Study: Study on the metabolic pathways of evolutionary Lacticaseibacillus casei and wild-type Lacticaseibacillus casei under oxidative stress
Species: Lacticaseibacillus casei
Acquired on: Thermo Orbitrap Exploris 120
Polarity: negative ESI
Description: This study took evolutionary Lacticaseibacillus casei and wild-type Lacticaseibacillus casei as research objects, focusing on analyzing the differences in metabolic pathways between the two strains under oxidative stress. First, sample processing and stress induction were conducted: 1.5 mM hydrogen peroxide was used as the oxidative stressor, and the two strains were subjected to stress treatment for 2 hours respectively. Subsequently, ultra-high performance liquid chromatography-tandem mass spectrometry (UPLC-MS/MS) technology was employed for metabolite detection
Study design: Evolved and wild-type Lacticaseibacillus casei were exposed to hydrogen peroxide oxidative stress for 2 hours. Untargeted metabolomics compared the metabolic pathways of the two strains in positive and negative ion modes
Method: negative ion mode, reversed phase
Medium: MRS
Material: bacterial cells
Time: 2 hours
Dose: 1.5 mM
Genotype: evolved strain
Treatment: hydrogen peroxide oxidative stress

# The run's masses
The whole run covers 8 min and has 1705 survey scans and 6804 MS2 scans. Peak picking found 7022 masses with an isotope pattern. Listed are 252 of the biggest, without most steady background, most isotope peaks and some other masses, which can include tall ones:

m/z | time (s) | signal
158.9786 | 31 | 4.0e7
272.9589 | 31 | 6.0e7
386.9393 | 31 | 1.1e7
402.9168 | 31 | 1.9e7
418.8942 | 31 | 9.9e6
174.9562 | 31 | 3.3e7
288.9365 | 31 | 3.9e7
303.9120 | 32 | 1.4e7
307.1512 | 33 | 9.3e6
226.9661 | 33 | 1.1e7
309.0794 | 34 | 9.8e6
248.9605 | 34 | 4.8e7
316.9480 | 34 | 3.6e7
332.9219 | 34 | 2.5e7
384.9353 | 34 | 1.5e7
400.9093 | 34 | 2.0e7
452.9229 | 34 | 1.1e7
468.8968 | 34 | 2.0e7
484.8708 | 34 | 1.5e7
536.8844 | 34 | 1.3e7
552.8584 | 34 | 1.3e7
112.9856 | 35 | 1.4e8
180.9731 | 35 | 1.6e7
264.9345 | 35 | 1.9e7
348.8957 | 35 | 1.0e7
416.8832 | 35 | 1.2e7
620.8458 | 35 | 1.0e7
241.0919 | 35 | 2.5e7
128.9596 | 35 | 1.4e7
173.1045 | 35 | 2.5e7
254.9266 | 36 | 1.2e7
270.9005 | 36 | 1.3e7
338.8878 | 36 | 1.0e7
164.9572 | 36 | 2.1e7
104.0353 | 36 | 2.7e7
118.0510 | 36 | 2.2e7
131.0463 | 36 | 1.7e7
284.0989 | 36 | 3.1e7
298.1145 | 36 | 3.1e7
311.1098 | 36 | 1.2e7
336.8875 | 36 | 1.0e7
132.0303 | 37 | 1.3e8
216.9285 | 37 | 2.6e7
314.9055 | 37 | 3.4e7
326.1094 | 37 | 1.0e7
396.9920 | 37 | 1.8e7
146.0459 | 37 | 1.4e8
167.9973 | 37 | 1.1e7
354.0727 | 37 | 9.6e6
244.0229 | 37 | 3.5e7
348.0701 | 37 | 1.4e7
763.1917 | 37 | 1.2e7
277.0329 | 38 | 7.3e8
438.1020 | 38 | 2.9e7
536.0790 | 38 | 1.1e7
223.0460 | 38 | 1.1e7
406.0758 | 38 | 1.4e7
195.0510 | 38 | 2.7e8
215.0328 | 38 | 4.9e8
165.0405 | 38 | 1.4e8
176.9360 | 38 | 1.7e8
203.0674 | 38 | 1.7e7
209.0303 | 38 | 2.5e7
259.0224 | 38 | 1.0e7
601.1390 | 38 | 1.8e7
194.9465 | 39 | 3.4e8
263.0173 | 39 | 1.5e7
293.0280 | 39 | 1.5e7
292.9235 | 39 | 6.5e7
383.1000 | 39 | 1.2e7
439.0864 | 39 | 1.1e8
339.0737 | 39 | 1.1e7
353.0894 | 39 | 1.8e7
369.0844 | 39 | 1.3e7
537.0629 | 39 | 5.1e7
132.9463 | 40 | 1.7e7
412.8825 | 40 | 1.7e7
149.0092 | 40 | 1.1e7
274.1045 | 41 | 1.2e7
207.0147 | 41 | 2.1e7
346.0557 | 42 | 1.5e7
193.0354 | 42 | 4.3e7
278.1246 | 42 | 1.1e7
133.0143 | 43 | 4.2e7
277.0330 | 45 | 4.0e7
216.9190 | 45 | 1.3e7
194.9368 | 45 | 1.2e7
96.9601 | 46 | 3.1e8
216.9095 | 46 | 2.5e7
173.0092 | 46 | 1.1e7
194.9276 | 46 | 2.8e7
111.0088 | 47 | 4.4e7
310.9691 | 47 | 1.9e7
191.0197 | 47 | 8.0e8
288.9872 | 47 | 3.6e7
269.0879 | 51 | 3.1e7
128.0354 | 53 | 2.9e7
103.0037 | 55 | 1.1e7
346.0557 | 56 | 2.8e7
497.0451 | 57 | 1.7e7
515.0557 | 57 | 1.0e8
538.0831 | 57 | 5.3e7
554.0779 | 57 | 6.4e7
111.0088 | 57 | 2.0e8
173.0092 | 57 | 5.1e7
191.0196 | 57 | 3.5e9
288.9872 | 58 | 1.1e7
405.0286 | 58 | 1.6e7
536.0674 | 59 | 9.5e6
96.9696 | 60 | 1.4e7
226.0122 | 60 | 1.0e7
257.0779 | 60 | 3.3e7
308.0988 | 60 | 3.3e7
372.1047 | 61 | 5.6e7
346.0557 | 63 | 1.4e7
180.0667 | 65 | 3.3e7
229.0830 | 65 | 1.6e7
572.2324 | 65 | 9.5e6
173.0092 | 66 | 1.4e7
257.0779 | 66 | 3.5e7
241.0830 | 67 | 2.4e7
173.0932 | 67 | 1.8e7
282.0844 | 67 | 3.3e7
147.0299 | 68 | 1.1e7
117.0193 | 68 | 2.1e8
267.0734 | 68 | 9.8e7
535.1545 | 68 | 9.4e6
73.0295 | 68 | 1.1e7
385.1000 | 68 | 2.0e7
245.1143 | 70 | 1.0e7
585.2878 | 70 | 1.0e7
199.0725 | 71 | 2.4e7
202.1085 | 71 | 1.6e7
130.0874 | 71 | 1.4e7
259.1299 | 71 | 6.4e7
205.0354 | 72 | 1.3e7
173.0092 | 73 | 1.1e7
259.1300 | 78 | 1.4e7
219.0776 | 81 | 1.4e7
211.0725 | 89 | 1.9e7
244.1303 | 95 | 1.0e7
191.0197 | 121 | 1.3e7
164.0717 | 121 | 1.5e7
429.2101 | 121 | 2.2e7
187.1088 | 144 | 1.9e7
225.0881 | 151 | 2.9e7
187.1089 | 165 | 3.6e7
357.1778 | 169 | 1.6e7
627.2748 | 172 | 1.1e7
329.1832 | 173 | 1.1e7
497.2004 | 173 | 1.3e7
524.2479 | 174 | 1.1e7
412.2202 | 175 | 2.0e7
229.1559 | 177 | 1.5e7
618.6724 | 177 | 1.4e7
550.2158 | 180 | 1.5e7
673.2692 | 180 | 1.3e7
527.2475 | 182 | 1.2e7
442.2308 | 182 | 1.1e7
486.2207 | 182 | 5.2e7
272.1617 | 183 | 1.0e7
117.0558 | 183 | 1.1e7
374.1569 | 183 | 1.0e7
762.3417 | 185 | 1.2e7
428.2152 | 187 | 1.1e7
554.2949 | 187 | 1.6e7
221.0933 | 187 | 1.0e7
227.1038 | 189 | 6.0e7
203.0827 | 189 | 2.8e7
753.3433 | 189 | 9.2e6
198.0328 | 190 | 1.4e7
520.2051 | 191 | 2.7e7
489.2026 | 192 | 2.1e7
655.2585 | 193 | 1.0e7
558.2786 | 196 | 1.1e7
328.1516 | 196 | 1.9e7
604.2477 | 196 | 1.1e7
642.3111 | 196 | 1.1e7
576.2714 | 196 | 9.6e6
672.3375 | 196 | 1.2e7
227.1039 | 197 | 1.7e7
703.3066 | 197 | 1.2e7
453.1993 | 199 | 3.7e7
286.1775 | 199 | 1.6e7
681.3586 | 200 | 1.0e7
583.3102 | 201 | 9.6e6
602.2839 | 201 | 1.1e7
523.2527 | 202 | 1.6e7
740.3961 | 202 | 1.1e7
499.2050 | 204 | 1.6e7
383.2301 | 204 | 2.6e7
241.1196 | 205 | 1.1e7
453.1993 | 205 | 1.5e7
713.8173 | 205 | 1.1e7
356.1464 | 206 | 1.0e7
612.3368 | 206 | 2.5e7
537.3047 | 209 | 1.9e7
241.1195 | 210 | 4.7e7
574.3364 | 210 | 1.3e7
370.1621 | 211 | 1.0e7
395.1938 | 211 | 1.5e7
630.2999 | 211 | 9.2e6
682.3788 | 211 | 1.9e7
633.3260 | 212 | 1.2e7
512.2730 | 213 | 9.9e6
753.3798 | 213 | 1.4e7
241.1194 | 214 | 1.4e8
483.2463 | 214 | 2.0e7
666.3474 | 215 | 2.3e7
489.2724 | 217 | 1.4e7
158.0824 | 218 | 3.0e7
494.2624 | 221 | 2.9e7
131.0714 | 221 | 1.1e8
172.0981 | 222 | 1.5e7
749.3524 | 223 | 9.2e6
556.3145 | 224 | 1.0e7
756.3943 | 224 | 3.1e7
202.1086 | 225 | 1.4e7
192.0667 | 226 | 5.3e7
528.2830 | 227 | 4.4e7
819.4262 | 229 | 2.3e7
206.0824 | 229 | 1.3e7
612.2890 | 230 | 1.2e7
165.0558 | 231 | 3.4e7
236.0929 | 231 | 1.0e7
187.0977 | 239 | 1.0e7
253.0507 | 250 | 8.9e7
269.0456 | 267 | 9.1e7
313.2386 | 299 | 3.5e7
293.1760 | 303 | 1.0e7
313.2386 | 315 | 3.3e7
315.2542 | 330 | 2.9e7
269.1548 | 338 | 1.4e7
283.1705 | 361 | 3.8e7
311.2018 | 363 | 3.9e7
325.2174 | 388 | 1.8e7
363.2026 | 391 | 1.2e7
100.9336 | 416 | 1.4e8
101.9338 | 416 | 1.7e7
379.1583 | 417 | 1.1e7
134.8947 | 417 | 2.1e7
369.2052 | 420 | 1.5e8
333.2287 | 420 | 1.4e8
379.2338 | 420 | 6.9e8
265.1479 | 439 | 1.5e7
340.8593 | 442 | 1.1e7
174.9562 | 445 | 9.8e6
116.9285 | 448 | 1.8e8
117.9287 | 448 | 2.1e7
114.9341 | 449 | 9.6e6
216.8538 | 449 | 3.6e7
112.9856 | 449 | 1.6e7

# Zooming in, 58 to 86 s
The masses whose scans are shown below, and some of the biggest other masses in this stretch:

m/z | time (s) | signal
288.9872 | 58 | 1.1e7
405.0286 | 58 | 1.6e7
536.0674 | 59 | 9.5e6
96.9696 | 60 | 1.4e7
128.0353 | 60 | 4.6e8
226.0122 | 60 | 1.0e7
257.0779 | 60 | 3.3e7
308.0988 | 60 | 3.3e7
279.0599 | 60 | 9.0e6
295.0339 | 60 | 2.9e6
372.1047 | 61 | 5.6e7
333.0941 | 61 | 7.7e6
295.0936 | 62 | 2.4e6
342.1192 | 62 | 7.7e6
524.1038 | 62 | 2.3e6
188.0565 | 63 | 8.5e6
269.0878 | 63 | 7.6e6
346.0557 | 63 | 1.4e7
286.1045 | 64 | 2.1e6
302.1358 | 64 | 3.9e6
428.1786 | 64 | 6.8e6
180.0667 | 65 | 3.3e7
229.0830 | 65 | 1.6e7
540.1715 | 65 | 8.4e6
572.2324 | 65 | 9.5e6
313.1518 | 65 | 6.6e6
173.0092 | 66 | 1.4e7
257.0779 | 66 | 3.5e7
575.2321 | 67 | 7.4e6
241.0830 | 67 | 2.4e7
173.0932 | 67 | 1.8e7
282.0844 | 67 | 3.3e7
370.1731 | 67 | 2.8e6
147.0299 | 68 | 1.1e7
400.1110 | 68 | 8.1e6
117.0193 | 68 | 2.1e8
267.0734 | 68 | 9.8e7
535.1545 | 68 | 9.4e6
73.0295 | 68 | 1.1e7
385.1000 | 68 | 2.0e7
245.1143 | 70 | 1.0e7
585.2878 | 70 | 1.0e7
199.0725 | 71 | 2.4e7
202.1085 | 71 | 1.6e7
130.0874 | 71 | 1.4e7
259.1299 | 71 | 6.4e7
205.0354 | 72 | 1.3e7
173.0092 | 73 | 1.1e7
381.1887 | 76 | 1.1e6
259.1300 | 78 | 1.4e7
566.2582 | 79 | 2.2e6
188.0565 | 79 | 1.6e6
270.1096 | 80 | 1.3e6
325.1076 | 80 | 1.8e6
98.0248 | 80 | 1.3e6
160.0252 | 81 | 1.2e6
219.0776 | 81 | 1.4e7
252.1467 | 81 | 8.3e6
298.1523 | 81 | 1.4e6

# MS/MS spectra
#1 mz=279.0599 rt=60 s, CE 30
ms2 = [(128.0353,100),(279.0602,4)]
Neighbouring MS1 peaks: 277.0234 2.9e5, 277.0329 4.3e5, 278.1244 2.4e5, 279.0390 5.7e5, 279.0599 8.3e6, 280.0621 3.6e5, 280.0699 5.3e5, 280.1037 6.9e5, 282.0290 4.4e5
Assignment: C10H12N2NaO6-; most likely C10H14N2O6 as [M+Na-2H]-. No structure assigned. Confidence 0.74. Class: Carboxylic acids and derivatives. This ion alone may not settle the call.
Annotated peaks: 128.0353 = C5H6NO3- loss of C5H6NNaO3; 279.0602 = C10H12N2NaO6- precursor

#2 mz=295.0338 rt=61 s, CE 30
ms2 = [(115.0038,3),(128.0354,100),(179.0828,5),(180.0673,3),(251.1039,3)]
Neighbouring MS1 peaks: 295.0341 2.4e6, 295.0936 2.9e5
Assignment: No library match. Candidate ion formulas, none certain: C8H12N2O8P- 0.24. Small ions: 128.0354 C5H6NO3-.

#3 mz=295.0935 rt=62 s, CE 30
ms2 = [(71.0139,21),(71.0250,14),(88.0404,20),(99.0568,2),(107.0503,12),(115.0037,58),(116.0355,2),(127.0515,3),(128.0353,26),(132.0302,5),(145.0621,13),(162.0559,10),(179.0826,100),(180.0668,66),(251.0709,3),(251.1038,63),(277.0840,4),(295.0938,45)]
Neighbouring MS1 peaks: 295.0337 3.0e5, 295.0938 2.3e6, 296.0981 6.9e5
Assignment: [M-H]- of C13H16N2O6; probably Tyrosyl-Aspartate, NC(Cc1ccc(O)cc1)C(=O)NC(CC(=O)O)C(=O)O or a near isomer. Confidence 0.75. Class: Carboxylic acids and derivatives.
Annotated peaks: 71.0139 = C3H3O2-; 71.0250 = C2H3N2O-; 88.0404 = C3H6NO2-; 107.0503 = C7H7O- loss of C6H8N2O5; 115.0037 = C4H3O4- loss of C9H12N2O2; 128.0353 = C5H6NO3- loss of C8H9NO3; 132.0302 = C4H6NO4- loss of C9H9NO2; 145.0621 = C5H9N2O3- loss of C8H6O3; 162.0559 = C9H8NO2- loss of C4H7NO4; 179.0826 = C9H11N2O2- loss of C4H4O4; 180.0668 = C9H10NO3- loss of C4H5NO3; 251.1038 = C12H15N2O4- loss of CO2; 277.0840 = C13H13N2O5- loss of H2O; 295.0938 = C13H15N2O6- precursor

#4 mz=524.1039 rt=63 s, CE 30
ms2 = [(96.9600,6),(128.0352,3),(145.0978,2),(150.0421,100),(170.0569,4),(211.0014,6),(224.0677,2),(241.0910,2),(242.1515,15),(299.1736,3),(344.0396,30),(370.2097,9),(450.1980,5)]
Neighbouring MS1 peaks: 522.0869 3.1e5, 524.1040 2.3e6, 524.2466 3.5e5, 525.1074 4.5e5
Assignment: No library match. Formula: undetermined. Precursor loses C6H12O6 to 344.0396.

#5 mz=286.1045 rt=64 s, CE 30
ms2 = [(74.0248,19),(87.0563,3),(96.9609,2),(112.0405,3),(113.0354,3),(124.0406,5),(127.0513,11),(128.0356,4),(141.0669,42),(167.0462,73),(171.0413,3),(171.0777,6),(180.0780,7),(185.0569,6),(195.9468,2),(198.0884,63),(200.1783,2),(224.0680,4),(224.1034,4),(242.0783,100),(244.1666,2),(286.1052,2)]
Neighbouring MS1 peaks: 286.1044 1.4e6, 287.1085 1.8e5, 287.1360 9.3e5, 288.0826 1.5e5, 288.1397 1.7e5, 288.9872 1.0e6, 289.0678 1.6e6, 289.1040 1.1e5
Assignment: C11H16N3O6-; most likely C11H17N3O6 as [M-H]-. No structure assigned. Confidence 0.99.
Annotated peaks: 74.0248 = C2H4NO2-; 124.0406 = C6H6NO2- loss of C5H10N2O4; 127.0513 = C5H7N2O2- loss of C6H9NO4; 141.0669 = C6H9N2O2- loss of C5H7NO4; 167.0462 = C7H7N2O3- loss of C4H9NO3; 171.0777 = C7H11N2O3- loss of C4H5NO3; 180.0780 = C8H10N3O2- loss of C3H6O4; 185.0569 = C7H9N2O4- loss of C4H7NO2; 198.0884 = C8H12N3O3- loss of C3H4O3; 224.0680 = C9H10N3O4- loss of C2H6O2; 242.0783 = C9H12N3O5- loss of C2H4O; 286.1052 = C11H16N3O6- precursor

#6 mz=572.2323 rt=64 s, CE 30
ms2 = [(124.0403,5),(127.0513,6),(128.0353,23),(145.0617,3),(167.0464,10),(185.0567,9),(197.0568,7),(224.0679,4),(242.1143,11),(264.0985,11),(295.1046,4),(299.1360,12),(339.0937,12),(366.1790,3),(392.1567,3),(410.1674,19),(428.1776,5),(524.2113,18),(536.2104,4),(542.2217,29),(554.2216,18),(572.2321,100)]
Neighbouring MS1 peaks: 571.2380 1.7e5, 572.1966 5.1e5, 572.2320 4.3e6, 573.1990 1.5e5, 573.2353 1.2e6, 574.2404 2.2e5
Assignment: C22H34N7O11-; most likely C22H35N7O11 as [M-H]-. No structure assigned. Confidence 0.99.
Annotated peaks: 124.0403 = C6H6NO2-; 127.0513 = C5H7N2O2-; 128.0353 = C5H6NO3-; 145.0617 = C5H9N2O3-; 167.0464 = C7H7N2O3-; 185.0567 = C7H9N2O4-; 197.0568 = C8H9N2O4-; 224.0679 = C9H10N3O4-; 242.1143 = C10H16N3O4-; 264.0985 = C12H14N3O4-; 295.1046 = C12H15N4O5-; 299.1360 = C12H19N4O5-; 366.1790 = C16H24N5O5-; 428.1776 = C17H26N5O8- loss of C5H8N2O3; 524.2113 = C21H30N7O9- loss of CH4O2; 536.2104 = C22H30N7O9- loss of 2 H2O; 542.2217 = C21H32N7O10- loss of CH2O; 554.2216 = C22H32N7O10- loss of H2O; 572.2321 = C22H34N7O11- precursor

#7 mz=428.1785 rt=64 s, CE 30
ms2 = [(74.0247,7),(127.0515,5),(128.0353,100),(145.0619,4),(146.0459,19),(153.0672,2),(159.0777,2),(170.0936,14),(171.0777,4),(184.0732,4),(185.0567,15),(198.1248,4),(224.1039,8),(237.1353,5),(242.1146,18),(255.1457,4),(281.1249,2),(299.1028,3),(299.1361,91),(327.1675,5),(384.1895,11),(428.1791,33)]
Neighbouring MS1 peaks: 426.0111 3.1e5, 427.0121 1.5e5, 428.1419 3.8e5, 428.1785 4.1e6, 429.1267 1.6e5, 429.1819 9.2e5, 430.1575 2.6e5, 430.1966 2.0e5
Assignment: Comes out with scan 6, whose fragments include this mass, so it may be a piece formed before the scan. Going by this scan only: Ion formula C17H26N5O8-; adduct and structure open. Confidence 0.99.
Annotated peaks: 74.0247 = C2H4NO2-; 127.0515 = C5H7N2O2-; 128.0353 = C5H6NO3-; 146.0459 = C5H8NO4-; 170.0936 = C7H12N3O2-; 171.0777 = C7H11N2O3-; 185.0567 = C7H9N2O4-; 224.1039 = C10H14N3O3-; 242.1146 = C10H16N3O4- loss of C7H10N2O4; 299.1361 = C12H19N4O5- loss of C5H7NO3; 327.1675 = C14H23N4O5- loss of C3H3NO3; 384.1895 = C16H26N5O6- loss of CO2; 428.1791 = C17H26N5O8- precursor

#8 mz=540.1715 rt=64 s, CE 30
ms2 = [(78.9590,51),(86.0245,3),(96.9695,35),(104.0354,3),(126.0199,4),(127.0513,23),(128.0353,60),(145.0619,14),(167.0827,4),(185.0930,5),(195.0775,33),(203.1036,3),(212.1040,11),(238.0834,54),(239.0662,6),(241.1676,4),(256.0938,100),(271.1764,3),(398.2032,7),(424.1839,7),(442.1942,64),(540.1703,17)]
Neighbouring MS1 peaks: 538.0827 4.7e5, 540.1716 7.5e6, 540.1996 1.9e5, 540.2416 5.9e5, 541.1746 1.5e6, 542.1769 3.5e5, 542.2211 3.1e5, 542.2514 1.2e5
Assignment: C18H31N5O12P-; most likely C18H32N5O12P as [M-H]-. No structure assigned. Confidence 0.98. Class: Polypeptides.
Annotated peaks: 78.9590 = O3P-; 96.9695 = H2O4P-; 126.0199 = C5H4NO3-; 127.0513 = C5H7N2O2-; 128.0353 = C5H6NO3-; 145.0619 = C5H9N2O3-; 185.0930 = C8H13N2O3-; 195.0775 = C9H11N2O3-; 212.1040 = C9H14N3O3-; 238.0834 = C10H12N3O4-; 241.1676 = C11H21N4O2-; 256.0938 = C10H14N3O5-; 442.1942 = C18H28N5O8- loss of H3PO4; 540.1703 = C18H31N5O12P- precursor

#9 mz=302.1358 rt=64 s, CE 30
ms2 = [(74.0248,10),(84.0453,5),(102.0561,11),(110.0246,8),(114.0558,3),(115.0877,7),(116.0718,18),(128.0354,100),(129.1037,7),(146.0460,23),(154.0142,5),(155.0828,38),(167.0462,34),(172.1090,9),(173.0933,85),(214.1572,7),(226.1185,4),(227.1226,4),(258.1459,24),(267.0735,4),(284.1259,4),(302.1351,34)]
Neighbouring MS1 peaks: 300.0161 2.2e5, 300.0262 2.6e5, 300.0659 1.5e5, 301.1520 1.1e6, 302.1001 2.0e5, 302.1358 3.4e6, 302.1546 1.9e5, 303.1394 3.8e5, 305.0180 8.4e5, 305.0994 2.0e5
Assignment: C12H20N3O6-; most likely C12H21N3O6 as [M-H]-. No structure assigned. Confidence 1.00.
Annotated peaks: 74.0248 = C2H4NO2-; 84.0453 = C4H6NO-; 102.0561 = C4H8NO2-; 110.0246 = C5H4NO2- loss of C7H16N2O4; 115.0877 = C5H11N2O- loss of C7H9NO5; 116.0718 = C5H10NO2- loss of C7H10N2O4; 128.0354 = C5H6NO3- loss of C7H14N2O3; 129.1037 = C6H13N2O- loss of C6H7NO5; 146.0460 = C5H8NO4- loss of C7H12N2O2; 154.0142 = C6H4NO4- loss of C6H16N2O2; 155.0828 = C7H11N2O2- loss of C5H9NO4; 167.0462 = C7H7N2O3- loss of C5H13NO3; 172.1090 = C7H14N3O2- loss of C5H6O4; 173.0933 = C7H13N2O3- loss of C5H7NO3; 258.1459 = C11H20N3O4- loss of CO2; 284.1259 = C12H18N3O5- loss of H2O; 302.1351 = C12H20N3O6- precursor

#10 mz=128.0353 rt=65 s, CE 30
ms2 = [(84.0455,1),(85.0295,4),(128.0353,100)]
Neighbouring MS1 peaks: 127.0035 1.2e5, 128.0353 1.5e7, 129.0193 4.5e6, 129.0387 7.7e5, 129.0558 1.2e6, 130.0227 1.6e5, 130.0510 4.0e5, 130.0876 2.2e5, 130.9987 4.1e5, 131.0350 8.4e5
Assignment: Ion formula C5H6NO3-; adduct and structure open. Confidence 1.00.
Annotated peaks: 84.0455 = C4H6NO- loss of CO2; 85.0295 = C4H5O2- loss of HNCO; 128.0353 = C5H6NO3- precursor

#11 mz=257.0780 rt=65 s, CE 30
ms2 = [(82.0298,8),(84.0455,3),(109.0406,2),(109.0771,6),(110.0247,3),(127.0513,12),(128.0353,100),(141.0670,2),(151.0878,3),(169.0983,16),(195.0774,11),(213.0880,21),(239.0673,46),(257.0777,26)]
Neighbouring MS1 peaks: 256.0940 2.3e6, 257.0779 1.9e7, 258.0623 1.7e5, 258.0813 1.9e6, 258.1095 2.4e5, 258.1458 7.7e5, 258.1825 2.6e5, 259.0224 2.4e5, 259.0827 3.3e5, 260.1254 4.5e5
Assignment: Ion formula C10H13N2O6-; adduct and structure open. Confidence 1.00. Class: Carboxylic acids and derivatives.
Annotated peaks: 82.0298 = C4H4NO- loss of C6H9NO5; 109.0771 = C6H9N2- loss of C4H4O6; 127.0513 = C5H7N2O2- loss of C5H6O4; 128.0353 = C5H6NO3- loss of C5H7NO3; 169.0983 = C8H13N2O2- loss of C2O4; 195.0774 = C9H11N2O3- loss of CH2O3; 213.0880 = C9H13N2O4- loss of CO2; 239.0673 = C10H11N2O5- loss of H2O; 257.0777 = C10H13N2O6- precursor

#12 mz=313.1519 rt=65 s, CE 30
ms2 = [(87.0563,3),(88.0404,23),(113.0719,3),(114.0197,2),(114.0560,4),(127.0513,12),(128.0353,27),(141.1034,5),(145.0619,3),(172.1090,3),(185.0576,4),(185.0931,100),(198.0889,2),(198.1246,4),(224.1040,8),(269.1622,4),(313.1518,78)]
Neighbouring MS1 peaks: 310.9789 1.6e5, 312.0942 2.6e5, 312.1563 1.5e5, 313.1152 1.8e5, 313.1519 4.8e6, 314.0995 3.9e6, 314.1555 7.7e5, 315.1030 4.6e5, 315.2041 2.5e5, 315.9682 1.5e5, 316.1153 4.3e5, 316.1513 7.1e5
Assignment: C13H21N4O5-; most likely C13H22N4O5 as [M-H]-. No structure assigned. Confidence 1.00. Class: Polypeptides.
Possible structures for C13H22N4O5 [M-H]- (probability): CC(N)C(=O)NCC(=O)N1CCCC1C(=O)NC(C)C(=O)O (in silico): 0.12; CC(NC(=O)C1CCCN1C(=O)C(C)NC(=O)CN)C(=O)O: 0.06; none of these: 0.82
Annotated peaks: 88.0404 = C3H6NO2-; 127.0513 = C5H7N2O2- loss of C8H14N2O3; 128.0353 = C5H6NO3- loss of C8H15N3O2; 141.1034 = C7H13N2O- loss of C6H8N2O4; 185.0931 = C8H13N2O3- loss of C5H8N2O2; 198.1246 = C9H16N3O2- loss of C4H5NO3; 224.1040 = C10H14N3O3- loss of C3H7NO2; 313.1518 = C13H21N4O5- precursor

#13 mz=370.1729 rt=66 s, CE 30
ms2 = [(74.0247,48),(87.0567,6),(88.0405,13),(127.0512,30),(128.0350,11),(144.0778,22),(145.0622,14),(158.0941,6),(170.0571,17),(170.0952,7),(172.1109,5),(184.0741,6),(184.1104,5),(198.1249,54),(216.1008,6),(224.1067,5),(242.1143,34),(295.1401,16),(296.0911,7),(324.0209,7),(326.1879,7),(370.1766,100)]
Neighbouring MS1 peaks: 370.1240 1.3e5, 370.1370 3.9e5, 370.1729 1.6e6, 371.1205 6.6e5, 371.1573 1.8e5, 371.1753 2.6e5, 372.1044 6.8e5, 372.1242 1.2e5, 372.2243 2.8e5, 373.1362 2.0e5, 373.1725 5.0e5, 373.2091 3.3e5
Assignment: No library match. Candidate ion formulas, none certain: C15H24N5O6- 0.16. Precursor loses C2H5NO2 to 295.1401. Small ions: 170.0571 C6H8N3O3-, 145.0622 C5H9N2O3-, 144.0778 C5H10N3O2-, 128.0350 C5H6NO3-, 127.0512 C5H7N2O2-, 88.0405 C3H6NO2-, 87.0567 C3H7N2O-, 74.0247 C2H4NO2-. Often a marker: 74.0247 (glycinate); isomers are possible.

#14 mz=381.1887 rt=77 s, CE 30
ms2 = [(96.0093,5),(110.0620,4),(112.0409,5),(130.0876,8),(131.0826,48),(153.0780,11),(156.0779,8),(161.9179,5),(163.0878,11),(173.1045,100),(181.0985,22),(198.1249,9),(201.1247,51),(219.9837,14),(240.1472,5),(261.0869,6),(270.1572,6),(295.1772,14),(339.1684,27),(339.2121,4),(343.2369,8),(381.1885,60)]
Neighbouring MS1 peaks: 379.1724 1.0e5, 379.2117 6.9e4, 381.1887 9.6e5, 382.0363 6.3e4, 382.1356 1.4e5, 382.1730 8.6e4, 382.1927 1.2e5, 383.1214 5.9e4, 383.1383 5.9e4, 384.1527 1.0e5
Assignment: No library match. Formula: undetermined. Precursor loses C6H12O6 to 201.1247. Small ions: 173.1045 C6H13N4O2-, 156.0779 C6H10N3O2-, 153.0780 C6H9N4O-, 131.0826 C5H11N2O2-, 130.0876 C6H12NO2-, 96.0093 C4H2NO2-.

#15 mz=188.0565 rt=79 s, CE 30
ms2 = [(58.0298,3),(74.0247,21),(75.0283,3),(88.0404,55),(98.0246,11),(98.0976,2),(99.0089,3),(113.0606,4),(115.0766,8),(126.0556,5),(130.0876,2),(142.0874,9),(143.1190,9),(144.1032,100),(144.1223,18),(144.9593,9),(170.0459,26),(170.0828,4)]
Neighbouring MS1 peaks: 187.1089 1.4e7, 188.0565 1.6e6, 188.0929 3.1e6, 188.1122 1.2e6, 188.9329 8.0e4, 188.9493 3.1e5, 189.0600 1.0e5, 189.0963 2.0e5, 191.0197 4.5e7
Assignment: Ion formula C7H10NO5-; adduct and structure open. The spectrum may be mixed.

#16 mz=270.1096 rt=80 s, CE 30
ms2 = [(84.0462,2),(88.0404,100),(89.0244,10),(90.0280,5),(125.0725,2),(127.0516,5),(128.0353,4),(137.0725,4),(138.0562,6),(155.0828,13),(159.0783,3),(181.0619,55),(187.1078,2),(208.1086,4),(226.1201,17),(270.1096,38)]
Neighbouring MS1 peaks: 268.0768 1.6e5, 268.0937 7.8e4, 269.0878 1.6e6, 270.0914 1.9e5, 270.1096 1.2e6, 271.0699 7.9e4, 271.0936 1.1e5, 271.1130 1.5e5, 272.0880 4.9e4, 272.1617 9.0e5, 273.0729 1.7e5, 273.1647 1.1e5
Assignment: Ion formula C11H16N3O5-; adduct and structure open. Confidence 1.00.
Annotated peaks: 88.0404 = C3H6NO2- loss of C8H10N2O3; 89.0244 = C3H5O3- loss of C8H11N3O2; 127.0516 = C5H7N2O2- loss of C6H9NO3; 138.0562 = C7H8NO2- loss of C4H8N2O3; 155.0828 = C7H11N2O2- loss of C4H5NO3; 181.0619 = C8H9N2O3- loss of C3H7NO2; 226.1201 = C10H16N3O3- loss of CO2; 270.1096 = C11H16N3O5- precursor

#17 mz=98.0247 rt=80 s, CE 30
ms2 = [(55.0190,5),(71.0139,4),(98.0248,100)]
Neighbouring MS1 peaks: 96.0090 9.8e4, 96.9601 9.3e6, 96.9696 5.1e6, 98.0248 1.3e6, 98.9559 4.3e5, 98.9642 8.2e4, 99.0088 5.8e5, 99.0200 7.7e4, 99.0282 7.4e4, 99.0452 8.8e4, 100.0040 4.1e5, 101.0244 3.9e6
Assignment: C4H4NO2-; most likely C4H5NO2 as [M-H]-. No structure assigned. Confidence 0.98.
Annotated peaks: 55.0190 = C3H3O- loss of HNCO; 71.0139 = C3H3O2- loss of HCN; 98.0248 = C4H4NO2- precursor

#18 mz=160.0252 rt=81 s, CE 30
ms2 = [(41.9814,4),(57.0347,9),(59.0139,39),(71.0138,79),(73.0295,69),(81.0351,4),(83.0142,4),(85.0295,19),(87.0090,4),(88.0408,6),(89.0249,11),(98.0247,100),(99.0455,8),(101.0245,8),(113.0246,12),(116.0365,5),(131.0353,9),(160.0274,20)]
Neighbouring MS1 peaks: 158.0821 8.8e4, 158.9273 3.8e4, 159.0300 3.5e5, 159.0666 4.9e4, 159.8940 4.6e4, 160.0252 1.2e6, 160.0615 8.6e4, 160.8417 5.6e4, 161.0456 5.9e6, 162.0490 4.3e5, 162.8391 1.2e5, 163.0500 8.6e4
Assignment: Ion formula C5H6NO5-; adduct and structure open. Confidence 0.99.
Annotated peaks: 57.0347 = C3H5O- loss of C2HNO4; 59.0139 = C2H3O2- loss of C3H3NO3; 71.0138 = C3H3O2- loss of C2H3NO3; 73.0295 = C3H5O2- loss of C2HNO3; 83.0142 = C4H3O2- loss of CH3NO3; 85.0295 = C4H5O2- loss of CHNO3; 87.0090 = C3H3O3- loss of C2H3NO2; 88.0408 = C3H6NO2- loss of C2O3; 89.0249 = C3H5O3- loss of C2HNO2; 98.0247 = C4H4NO2- loss of CH2O3; 101.0245 = C4H5O3- loss of CHNO2

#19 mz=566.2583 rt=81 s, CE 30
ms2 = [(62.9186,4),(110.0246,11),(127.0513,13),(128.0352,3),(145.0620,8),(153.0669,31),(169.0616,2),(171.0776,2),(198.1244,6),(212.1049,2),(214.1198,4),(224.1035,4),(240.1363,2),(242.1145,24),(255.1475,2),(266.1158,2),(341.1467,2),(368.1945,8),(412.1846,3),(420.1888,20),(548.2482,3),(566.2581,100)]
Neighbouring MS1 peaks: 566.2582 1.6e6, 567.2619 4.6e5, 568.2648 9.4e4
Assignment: C24H36N7O9-; most likely C24H37N7O9 as [M-H]-. No structure assigned. Confidence 0.97. Class: Polypeptides.
Annotated peaks: 110.0246 = C5H4NO2-; 127.0513 = C5H7N2O2-; 128.0352 = C5H6NO3-; 145.0620 = C5H9N2O3-; 153.0669 = C7H9N2O2-; 169.0616 = C7H9N2O3-; 171.0776 = C7H11N2O3-; 198.1244 = C9H16N3O2-; 212.1049 = C9H14N3O3-; 214.1198 = C9H16N3O3-; 224.1035 = C10H14N3O3-; 240.1363 = C11H18N3O3-; 242.1145 = C10H16N3O4-; 266.1158 = C13H12N7-; 341.1467 = C14H21N4O6-; 368.1945 = C16H26N5O5- loss of C8H10N2O4; 412.1846 = C17H26N5O7- loss of C7H10N2O2; 420.1888 = C19H26N5O6- loss of C5H10N2O3; 548.2482 = C24H34N7O8- loss of H2O; 566.2581 = C24H36N7O9- precursor

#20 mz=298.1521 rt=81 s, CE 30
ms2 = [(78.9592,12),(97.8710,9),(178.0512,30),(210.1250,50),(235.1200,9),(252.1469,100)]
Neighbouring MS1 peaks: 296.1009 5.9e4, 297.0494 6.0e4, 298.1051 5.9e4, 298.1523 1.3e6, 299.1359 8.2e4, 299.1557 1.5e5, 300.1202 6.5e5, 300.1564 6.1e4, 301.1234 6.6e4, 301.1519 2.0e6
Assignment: Ion formula C12H20N5O4-; adduct and structure open. Confidence 0.99.
Annotated peaks: 178.0512 = C9H8NO3- loss of C3H12N4O; 210.1250 = C10H16N3O2- loss of C2H4N2O2; 235.1200 = C11H15N4O2- loss of CH5NO2; 252.1469 = C11H18N5O2- loss of CH2O2

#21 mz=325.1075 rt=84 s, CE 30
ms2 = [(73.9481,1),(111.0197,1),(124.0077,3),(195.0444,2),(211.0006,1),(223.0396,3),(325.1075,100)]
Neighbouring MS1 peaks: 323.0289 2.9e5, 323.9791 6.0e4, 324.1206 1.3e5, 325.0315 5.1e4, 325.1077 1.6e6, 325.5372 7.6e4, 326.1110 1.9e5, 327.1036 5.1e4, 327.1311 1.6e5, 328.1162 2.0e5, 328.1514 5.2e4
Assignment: Ion formula C11H21N2O7S-; adduct and structure open. Confidence 0.99. Class: Carboxylic acids and derivatives.
Annotated peaks: 111.0197 = C4H3N2O2-; 124.0077 = C2H6NO3S-; 195.0444 = C5H11N2O4S- loss of C6H10O3; 223.0396 = C6H11N2O5S- loss of C5H10O2; 325.1075 = C11H21N2O7S- precursor

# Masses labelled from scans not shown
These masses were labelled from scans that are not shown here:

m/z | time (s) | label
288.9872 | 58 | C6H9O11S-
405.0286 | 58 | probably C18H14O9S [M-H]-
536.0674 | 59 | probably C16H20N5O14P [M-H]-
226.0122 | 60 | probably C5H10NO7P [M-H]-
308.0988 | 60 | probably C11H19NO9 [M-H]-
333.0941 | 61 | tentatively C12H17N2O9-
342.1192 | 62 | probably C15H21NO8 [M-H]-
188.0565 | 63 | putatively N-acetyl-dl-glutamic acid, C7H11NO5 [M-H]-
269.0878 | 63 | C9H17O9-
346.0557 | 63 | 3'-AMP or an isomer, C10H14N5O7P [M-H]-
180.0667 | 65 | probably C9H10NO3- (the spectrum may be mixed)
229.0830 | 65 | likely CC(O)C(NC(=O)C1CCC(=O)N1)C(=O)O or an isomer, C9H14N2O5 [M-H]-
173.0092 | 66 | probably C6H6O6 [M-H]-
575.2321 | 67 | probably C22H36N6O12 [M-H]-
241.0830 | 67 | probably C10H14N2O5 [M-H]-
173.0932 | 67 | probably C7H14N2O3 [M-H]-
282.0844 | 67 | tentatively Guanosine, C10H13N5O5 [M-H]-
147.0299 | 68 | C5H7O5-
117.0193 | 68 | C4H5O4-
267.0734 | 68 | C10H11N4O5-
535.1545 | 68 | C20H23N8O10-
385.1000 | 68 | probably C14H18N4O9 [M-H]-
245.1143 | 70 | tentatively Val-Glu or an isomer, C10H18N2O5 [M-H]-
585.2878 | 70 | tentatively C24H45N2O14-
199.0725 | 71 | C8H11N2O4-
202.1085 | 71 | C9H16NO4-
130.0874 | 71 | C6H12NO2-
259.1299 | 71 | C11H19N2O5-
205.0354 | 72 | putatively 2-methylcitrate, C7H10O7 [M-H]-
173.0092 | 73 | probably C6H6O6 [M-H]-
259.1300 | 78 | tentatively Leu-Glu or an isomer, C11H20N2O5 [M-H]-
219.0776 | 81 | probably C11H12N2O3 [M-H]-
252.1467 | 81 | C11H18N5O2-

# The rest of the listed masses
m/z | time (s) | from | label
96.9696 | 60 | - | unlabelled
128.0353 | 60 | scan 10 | C5H6NO3-
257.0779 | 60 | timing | probably [M-H]- of the molecule that gives 279.0599 (C10H14N2O6)
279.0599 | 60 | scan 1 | probably C10H14N2O6 [M+Na-2H]-
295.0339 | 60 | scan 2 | unlabelled
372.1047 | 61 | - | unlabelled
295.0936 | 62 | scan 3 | likely Tyrosyl-Aspartate or an isomer, C13H16N2O6 [M-H]-
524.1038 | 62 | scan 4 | unlabelled
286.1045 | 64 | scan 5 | probably C11H17N3O6 [M-H]-
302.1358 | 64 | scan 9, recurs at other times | probably C12H21N3O6 [M-H]- (perhaps background, or a peak's tail)
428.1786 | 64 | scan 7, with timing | C17H26N5O8-, probably an in-source fragment of the molecule that gives 572.2324 (C22H35N7O11)
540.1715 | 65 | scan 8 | probably C18H32N5O12P [M-H]-
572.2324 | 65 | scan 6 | probably C22H35N7O11 [M-H]-
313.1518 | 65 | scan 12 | probably C13H22N4O5 [M-H]-
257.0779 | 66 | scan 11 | C10H13N2O6-
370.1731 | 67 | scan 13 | unlabelled
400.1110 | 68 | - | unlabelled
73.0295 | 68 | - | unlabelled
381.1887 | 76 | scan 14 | unlabelled
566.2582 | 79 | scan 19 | probably C24H37N7O9 [M-H]-
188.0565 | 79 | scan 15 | probably C7H10NO5- (the spectrum may be mixed)
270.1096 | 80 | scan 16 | C11H16N3O5-
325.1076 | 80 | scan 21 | C11H21N2O7S-
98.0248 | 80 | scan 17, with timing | C4H4NO2-, probably an in-source fragment of the molecule that gives 160.0252 (C5H6NO5-)
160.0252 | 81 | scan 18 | C5H6NO5-
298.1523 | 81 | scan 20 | C12H20N5O4-

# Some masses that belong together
- At 60 s, 2 masses probably come from one molecule, C10H14N2O6: 279.0599 [M+Na-2H]- and 257.0779 [M-H]-.
- At 65 s, 2 masses probably come from one molecule, C22H35N7O11: 572.2324 [M-H]- and 428.1786 fragment.